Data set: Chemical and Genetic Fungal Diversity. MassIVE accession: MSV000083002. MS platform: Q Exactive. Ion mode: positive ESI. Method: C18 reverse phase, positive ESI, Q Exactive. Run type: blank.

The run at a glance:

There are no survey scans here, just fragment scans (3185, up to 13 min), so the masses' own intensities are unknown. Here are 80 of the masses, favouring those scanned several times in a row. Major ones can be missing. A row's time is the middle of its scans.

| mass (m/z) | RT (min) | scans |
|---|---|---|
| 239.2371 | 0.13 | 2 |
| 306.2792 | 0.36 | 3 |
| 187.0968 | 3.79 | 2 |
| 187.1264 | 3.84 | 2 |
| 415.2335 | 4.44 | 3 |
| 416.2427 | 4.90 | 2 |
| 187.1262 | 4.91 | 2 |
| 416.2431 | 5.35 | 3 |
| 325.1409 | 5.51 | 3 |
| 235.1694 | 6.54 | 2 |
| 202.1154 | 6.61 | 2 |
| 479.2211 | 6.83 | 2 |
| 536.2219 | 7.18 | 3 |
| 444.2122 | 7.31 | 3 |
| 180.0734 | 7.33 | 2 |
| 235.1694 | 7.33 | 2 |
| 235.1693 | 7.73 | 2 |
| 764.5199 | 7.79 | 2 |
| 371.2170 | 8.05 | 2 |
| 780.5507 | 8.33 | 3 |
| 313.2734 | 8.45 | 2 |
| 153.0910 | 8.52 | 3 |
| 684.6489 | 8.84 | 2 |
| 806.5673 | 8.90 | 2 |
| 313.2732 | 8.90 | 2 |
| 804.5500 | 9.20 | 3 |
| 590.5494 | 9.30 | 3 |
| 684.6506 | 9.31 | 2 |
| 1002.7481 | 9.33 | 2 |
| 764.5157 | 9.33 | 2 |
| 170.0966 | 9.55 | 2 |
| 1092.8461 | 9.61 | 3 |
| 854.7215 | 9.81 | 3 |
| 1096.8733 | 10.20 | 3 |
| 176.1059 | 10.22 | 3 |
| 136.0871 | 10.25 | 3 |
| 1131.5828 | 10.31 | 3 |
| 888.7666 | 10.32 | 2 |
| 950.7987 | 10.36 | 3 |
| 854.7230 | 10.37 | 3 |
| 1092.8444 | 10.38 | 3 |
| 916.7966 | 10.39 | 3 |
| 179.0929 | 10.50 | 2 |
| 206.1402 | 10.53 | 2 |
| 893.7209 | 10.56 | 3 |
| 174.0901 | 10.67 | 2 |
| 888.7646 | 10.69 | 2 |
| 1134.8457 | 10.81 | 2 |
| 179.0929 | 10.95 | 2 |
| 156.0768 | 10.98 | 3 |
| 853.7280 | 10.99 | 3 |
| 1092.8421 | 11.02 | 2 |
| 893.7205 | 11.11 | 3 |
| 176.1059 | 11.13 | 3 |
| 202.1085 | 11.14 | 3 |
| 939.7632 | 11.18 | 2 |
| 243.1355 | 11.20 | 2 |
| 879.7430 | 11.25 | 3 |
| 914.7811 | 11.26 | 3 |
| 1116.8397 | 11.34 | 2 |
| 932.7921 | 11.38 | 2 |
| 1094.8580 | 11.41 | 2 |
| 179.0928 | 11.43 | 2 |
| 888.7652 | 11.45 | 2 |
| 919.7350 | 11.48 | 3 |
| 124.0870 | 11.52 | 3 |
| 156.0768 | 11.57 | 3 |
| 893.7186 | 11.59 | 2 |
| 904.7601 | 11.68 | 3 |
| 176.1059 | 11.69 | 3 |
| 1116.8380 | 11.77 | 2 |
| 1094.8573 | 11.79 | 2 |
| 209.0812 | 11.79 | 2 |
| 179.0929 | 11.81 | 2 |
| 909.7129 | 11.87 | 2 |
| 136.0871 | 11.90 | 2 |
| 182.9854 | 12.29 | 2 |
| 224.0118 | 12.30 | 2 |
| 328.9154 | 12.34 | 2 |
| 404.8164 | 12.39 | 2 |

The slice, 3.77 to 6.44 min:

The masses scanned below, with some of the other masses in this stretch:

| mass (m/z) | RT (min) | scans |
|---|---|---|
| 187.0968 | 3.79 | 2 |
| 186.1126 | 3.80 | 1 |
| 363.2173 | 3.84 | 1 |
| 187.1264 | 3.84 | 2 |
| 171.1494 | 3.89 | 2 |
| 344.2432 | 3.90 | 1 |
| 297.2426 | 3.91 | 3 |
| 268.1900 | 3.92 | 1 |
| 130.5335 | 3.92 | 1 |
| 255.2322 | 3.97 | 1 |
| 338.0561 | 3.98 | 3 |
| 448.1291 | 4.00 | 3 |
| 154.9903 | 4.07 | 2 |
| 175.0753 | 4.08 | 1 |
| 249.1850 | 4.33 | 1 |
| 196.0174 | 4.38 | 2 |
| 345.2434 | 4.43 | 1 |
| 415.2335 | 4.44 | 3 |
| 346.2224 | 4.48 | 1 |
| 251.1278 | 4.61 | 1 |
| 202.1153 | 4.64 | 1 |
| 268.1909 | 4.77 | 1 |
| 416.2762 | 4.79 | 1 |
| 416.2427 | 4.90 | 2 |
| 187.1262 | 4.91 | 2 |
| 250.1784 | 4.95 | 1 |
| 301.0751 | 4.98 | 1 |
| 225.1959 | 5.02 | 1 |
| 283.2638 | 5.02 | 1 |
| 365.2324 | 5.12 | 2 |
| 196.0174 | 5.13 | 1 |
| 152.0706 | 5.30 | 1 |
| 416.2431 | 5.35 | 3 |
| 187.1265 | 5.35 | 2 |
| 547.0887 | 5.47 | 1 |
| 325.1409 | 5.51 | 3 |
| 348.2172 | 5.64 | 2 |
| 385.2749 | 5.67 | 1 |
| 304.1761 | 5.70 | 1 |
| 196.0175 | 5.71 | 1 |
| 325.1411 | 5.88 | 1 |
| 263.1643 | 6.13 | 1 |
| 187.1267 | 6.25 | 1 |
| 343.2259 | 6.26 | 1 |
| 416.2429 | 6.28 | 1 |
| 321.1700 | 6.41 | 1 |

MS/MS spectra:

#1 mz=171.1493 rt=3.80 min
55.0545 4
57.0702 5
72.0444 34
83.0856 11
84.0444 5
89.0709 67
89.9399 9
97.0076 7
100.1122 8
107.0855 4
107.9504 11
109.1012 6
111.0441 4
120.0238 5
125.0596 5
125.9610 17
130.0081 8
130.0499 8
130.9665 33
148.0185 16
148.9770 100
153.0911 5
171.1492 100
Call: Best ion formula, uncertain: C9H19N2O+.

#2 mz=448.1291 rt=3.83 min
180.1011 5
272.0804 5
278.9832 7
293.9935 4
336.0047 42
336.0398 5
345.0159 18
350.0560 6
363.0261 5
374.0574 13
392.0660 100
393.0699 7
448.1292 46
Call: Likely metal adduct ion.

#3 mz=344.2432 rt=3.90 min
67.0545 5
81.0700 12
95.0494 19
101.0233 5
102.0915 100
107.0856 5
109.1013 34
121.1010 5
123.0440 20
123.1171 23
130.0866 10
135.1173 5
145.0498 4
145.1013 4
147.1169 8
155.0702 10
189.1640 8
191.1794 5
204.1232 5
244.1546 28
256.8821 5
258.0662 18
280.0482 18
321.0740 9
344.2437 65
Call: Best ion formula, uncertain: C18H34NO5+.
Annotated peaks:
67.0545 C5H7+
81.0700 C6H9+
95.0494 C6H7O+
101.0233 C4H5O3+
102.0915 C5H12NO+
107.0856 C8H11+
109.1013 C8H13+
123.0440 C7H7O2+
123.1171 C9H15+
130.0866 C6H12NO2+
135.1173 C10H15+
145.0498 C6H9O4+
145.1013 C11H13+
147.1169 C11H15+
155.0702 C8H11O3+
189.1640 C14H21+
191.1794 C14H23+
204.1232 C9H18NO4+
244.1546 C12H22NO4+
344.2437 C18H34NO5+ precursor

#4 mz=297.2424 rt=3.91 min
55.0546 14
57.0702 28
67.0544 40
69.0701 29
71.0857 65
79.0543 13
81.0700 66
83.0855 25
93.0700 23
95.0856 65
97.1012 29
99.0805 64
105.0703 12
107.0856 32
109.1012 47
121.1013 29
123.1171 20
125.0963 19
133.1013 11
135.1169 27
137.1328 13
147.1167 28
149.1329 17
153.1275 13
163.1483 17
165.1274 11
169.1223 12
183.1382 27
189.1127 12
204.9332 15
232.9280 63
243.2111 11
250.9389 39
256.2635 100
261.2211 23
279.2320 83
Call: Composition C18H33O3+; not identified further.
Annotated peaks:
55.0546 C4H7+
57.0702 C4H9+
67.0544 C5H7+
69.0701 C5H9+
71.0857 C5H11+
79.0543 C6H7+
81.0700 C6H9+
83.0855 C6H11+
93.0700 C7H9+
95.0856 C7H11+
97.1012 C7H13+
99.0805 C6H11O+
105.0703 C8H9+
107.0856 C8H11+
109.1012 C8H13+
123.1171 C9H15+
125.0963 C8H13O+
133.1013 C10H13+
135.1169 C10H15+
137.1328 C10H17+
147.1167 C11H15+
149.1329 C11H17+
153.1275 C10H17O+
163.1483 C12H19+
165.1274 C11H17O+
169.1223 C10H17O2+
183.1382 C11H19O2+
243.2111 C18H27+ loss of 3 H2O
261.2211 C18H29O+ loss of 2 H2O
279.2320 C18H31O2+ loss of H2O

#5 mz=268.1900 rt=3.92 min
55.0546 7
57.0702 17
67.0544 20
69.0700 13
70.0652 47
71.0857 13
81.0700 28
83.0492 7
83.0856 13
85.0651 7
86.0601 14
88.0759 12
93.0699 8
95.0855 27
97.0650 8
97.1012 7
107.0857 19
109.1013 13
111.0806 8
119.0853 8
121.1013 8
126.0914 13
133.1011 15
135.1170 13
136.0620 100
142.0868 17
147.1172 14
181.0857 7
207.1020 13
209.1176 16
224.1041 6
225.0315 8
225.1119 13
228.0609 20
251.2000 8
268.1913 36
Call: Composition C15H26NO3+; not identified further.
Annotated peaks:
55.0546 C4H7+
57.0702 C4H9+
67.0544 C5H7+
69.0700 C5H9+
70.0652 C4H8N+
71.0857 C5H11+
81.0700 C6H9+
83.0492 C5H7O+
83.0856 C6H11+
85.0651 C5H9O+
86.0601 C4H8NO+
88.0759 C4H10NO+
93.0699 C7H9+
95.0855 C7H11+
97.0650 C6H9O+
97.1012 C7H13+
107.0857 C8H11+
109.1013 C8H13+
111.0806 C7H11O+
119.0853 C9H11+
126.0914 C7H12NO+
133.1011 C10H13+
135.1170 C10H15+
142.0868 C7H12NO2+
147.1172 C11H15+
181.0857 C10H13O3+ loss of C5H13N
209.1176 C12H17O3+ loss of C3H9N
268.1913 C15H26NO3+ precursor

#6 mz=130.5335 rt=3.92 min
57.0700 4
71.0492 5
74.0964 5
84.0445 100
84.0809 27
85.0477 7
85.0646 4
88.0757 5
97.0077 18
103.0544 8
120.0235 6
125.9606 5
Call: No formula scored well. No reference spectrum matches.

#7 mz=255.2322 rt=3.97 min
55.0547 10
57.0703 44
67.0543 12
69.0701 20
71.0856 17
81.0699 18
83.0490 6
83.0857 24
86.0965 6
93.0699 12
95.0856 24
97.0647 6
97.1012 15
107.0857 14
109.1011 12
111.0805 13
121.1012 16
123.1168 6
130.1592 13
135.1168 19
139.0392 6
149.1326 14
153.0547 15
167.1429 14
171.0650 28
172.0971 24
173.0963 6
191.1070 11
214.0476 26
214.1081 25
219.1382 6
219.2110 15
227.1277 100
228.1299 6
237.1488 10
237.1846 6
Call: Composition C16H31O2+; not identified further.
Annotated peaks:
55.0547 C4H7+
57.0703 C4H9+
67.0543 C5H7+
69.0701 C5H9+
71.0856 C5H11+
81.0699 C6H9+
83.0490 C5H7O+
83.0857 C6H11+
93.0699 C7H9+
95.0856 C7H11+
97.0647 C6H9O+
97.1012 C7H13+
107.0857 C8H11+
109.1011 C8H13+
111.0805 C7H11O+
123.1168 C9H15+
135.1168 C10H15+
167.1429 C11H19O+ loss of C5H12O
219.2110 C16H27+ loss of 2 H2O

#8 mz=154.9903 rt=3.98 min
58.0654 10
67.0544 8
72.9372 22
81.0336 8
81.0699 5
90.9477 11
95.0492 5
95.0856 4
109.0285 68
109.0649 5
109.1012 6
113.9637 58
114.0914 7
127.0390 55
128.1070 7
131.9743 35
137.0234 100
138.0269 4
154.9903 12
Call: Probably not a sample metabolite as such: iron adduct ion, FeC4H7N2O+. A better scan would help confirm this.

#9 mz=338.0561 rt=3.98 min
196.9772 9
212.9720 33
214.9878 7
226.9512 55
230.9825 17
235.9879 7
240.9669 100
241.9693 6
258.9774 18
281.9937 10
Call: Likely inorganic or metal-containing ion.

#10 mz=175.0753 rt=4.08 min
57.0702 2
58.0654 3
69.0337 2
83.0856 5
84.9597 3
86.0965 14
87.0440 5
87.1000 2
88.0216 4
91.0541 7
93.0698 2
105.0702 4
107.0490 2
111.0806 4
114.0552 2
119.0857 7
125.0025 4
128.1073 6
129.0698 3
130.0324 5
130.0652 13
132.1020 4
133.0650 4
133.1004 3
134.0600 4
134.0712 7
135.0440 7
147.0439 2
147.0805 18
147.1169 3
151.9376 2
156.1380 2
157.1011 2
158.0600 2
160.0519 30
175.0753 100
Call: Mass differences fit CO to 147.0805, C2H2O to 133.0650, CH2O2 to 129.0698. Small ions: 134.0712 C7H8N3+, 130.0652 C9H8N+, 129.0698 C10H9+, 128.1073 C7H14NO+, 119.0857 C9H11+, 111.0806 C7H11O+, 107.0490 C7H7O+, 105.0702 C8H9+, 93.0698 C7H9+, 91.0541 C7H7+, 86.0965 C5H12N+, 69.0337 C4H5O+, 58.0654 C3H8N+. Commonly read as 130.0652 (indole methylene), 91.0541 (benzyl or tropylium), 86.0965 (leucine or isoleucine immonium), though other structures fit. No formula scored well. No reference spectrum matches.

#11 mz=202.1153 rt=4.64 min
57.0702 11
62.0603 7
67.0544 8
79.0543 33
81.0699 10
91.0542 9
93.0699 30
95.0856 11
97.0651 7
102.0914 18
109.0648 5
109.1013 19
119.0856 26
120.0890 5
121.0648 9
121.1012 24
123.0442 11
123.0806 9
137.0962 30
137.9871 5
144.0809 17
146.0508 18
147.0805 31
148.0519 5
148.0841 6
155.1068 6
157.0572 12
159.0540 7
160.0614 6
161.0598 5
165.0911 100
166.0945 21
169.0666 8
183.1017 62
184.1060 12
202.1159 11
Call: Likely formula C10H16O4 ([M+H]+, ion C10H17O4+). What was isolated is the M+1 isotope of that ion.

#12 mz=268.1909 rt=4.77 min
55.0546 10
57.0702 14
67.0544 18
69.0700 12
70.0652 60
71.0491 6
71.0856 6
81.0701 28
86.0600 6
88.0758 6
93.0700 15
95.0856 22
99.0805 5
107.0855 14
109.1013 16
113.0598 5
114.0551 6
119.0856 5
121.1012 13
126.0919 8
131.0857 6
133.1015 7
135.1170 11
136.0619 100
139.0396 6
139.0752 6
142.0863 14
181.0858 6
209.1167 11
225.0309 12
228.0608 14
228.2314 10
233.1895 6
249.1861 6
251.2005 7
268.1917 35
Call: Composition C15H26NO3+; not identified further.
Annotated peaks:
55.0546 C4H7+
57.0702 C4H9+
67.0544 C5H7+
69.0700 C5H9+
70.0652 C4H8N+
71.0491 C4H7O+
71.0856 C5H11+
81.0701 C6H9+
86.0600 C4H8NO+
88.0758 C4H10NO+
93.0700 C7H9+
95.0856 C7H11+
99.0805 C6H11O+
107.0855 C8H11+
109.1013 C8H13+
113.0598 C6H9O2+
114.0551 C5H8NO2+
119.0856 C9H11+
126.0919 C7H12NO+
131.0857 C10H11+
133.1015 C10H13+
135.1170 C10H15+
139.0396 C7H7O3+
139.0752 C8H11O2+
142.0863 C7H12NO2+
181.0858 C10H13O3+ loss of C5H13N
209.1167 C12H17O3+ loss of C3H9N
268.1917 C15H26NO3+ precursor

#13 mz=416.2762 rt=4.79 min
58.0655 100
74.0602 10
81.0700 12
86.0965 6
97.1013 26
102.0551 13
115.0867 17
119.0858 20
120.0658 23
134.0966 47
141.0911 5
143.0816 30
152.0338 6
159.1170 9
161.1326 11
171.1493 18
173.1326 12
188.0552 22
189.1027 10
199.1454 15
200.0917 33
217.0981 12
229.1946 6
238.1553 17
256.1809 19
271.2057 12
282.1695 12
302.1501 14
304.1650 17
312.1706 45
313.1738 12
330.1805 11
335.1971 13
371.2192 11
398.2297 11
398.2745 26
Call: Mass differences fit C2H7N to 371.2192. Small ions: 173.1326 C13H17+, 171.1493 C9H19N2O+, 161.1326 C12H17+, 159.1170 C12H15+, 152.0338 C7H6NO3+, 143.0816 C6H11N2O2+, 141.0911 C8H13O2+, 134.0966 C9H12N+, 120.0658 C4H10NO3+, 119.0858 C9H11+, 115.0867 C5H11N2O+, 102.0551 C4H8NO2+, 97.1013 C7H13+, 86.0965 C5H12N+, 81.0700 C6H9+, 74.0602 C3H8NO+, 58.0655 C3H8N+. No formula scored well. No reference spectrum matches.

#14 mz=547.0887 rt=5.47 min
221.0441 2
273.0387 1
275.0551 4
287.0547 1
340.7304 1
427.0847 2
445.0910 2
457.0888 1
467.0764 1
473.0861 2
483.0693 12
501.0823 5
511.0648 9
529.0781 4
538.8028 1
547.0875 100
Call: Likely formula C28H18O12 ([M+H]+, ion C28H19O12+).
Annotated peaks:
221.0441 C11H9O5+
273.0387 C14H9O6+
275.0551 C14H11O6+
287.0547 C15H11O6+
445.0910 C25H17O8+
467.0764 C27H15O8+ loss of CH4O4
473.0861 C26H17O9+ loss of C2H2O3
501.0823 C27H17O10+ loss of CH2O2
511.0648 C28H15O10+ loss of 2 H2O
529.0781 C28H17O11+ loss of H2O
547.0875 C28H19O12+ precursor

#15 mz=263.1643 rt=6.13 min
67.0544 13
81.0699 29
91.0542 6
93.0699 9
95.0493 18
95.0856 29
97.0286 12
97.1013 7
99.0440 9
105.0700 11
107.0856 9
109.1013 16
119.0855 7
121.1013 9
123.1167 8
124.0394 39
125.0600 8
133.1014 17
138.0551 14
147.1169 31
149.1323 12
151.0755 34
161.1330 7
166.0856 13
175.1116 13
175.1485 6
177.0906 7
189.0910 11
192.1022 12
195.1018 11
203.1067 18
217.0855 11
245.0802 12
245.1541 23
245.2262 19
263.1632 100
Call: Likely formula C16H22O3 ([M+H]+, ion C16H23O3+).
Annotated peaks:
67.0544 C5H7+
81.0699 C6H9+
91.0542 C7H7+
93.0699 C7H9+
95.0493 C6H7O+
95.0856 C7H11+
97.0286 C5H5O2+
97.1013 C7H13+
99.0440 C5H7O2+
105.0700 C8H9+
107.0856 C8H11+
109.1013 C8H13+
119.0855 C9H11+
123.1167 C9H15+
125.0600 C7H9O2+
133.1014 C10H13+
147.1169 C11H15+
149.1323 C11H17+
151.0755 C9H11O2+
161.1330 C12H17+
175.1116 C12H15O+ loss of C4H8O2
175.1485 C13H19+ loss of C3H4O3
177.0906 C11H13O2+ loss of C5H10O
189.0910 C12H13O2+ loss of C4H10O
195.1018 C11H15O3+ loss of C5H8
203.1067 C13H15O2+ loss of C3H8O
245.1541 C16H21O2+ loss of H2O
263.1632 C16H23O3+ precursor

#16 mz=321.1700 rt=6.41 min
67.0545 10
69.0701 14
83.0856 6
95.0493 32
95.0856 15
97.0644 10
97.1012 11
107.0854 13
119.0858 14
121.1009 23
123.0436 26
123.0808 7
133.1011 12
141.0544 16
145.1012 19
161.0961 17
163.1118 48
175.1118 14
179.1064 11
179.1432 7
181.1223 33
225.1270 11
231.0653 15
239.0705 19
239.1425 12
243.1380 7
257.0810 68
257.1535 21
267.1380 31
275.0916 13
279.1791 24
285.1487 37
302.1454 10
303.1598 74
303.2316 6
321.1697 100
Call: Likely formula C18H24O5 ([M+H]+, ion C18H25O5+).
Annotated peaks:
67.0545 C5H7+
69.0701 C5H9+
83.0856 C6H11+
95.0493 C6H7O+
95.0856 C7H11+
97.0644 C6H9O+
97.1012 C7H13+
107.0854 C8H11+
119.0858 C9H11+
123.0436 C7H7O2+
123.0808 C8H11O+
133.1011 C10H13+
141.0544 C7H9O3+
145.1012 C11H13+
161.0961 C11H13O+
163.1118 C11H15O+
175.1118 C12H15O+
179.1064 C11H15O2+
179.1432 C12H19O+
181.1223 C11H17O2+
225.1270 C16H17O+
239.1425 C17H19O+
243.1380 C16H19O2+ loss of C2H6O3
257.1535 C17H21O2+ loss of CH2O2 + H2O
267.1380 C18H19O2+ loss of 3 H2O
285.1487 C18H21O3+ loss of 2 H2O
303.1598 C18H23O4+ loss of H2O
321.1697 C18H25O5+ precursor

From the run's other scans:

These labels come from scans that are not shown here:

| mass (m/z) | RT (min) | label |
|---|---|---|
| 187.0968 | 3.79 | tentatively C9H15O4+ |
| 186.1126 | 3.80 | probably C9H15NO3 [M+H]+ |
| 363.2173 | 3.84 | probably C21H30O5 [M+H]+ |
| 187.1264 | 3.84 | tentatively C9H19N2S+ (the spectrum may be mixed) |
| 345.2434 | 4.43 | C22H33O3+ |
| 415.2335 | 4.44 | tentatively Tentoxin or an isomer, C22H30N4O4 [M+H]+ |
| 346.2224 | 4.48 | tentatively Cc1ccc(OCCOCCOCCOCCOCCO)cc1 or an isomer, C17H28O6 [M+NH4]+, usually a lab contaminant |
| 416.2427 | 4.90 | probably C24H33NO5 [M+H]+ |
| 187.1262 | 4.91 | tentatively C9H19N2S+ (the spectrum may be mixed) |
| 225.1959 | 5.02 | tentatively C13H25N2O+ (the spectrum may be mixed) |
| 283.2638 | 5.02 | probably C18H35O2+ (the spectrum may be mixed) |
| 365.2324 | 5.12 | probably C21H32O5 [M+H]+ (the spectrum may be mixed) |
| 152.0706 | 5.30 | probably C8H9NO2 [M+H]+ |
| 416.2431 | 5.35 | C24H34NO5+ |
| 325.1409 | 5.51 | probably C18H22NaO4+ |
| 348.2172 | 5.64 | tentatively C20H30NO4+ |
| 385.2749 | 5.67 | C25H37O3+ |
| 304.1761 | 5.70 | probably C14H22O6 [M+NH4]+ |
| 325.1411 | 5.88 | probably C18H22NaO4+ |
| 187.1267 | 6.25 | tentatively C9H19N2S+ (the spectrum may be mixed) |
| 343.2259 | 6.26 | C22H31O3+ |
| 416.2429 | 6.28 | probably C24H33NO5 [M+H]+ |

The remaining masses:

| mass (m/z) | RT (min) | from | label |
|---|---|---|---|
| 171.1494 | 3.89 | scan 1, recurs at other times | tentatively C9H19N2O+ (perhaps background, or a peak's tail) |
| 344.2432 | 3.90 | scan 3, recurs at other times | tentatively C18H34NO5+ (perhaps background, or a peak's tail) |
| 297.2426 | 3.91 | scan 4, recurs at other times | C18H33O3+ (perhaps background, or a peak's tail) |
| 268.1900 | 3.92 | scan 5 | C15H26NO3+ |
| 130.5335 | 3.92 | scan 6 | no label |
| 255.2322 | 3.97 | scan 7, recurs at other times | C16H31O2+ (perhaps background, or a peak's tail) |
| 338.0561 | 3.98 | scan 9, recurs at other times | probably an inorganic or metal-containing ion (perhaps background, or a peak's tail) |
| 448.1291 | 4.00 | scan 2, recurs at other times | probably a metal adduct ion (perhaps background, or a peak's tail) |
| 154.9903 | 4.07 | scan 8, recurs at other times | probably an iron adduct ion (perhaps background, or a peak's tail) |
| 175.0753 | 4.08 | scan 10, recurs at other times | no label (perhaps background, or a peak's tail) |
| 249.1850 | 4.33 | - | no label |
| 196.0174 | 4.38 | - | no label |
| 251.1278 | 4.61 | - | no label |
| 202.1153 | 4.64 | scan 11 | perhaps an isotope peak of C10H17O4+ |
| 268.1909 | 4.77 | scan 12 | C15H26NO3+ |
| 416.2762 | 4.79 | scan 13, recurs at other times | no label (perhaps background, or a peak's tail) |
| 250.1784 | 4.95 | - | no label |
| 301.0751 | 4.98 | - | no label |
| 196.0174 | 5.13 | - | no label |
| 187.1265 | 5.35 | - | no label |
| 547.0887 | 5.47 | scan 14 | probably C28H18O12 [M+H]+ |
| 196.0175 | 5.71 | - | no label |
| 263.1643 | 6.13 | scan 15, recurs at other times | probably C16H22O3 [M+H]+ (perhaps background, or a peak's tail) |
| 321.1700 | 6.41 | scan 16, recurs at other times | probably C18H24O5 [M+H]+ (perhaps background, or a peak's tail) |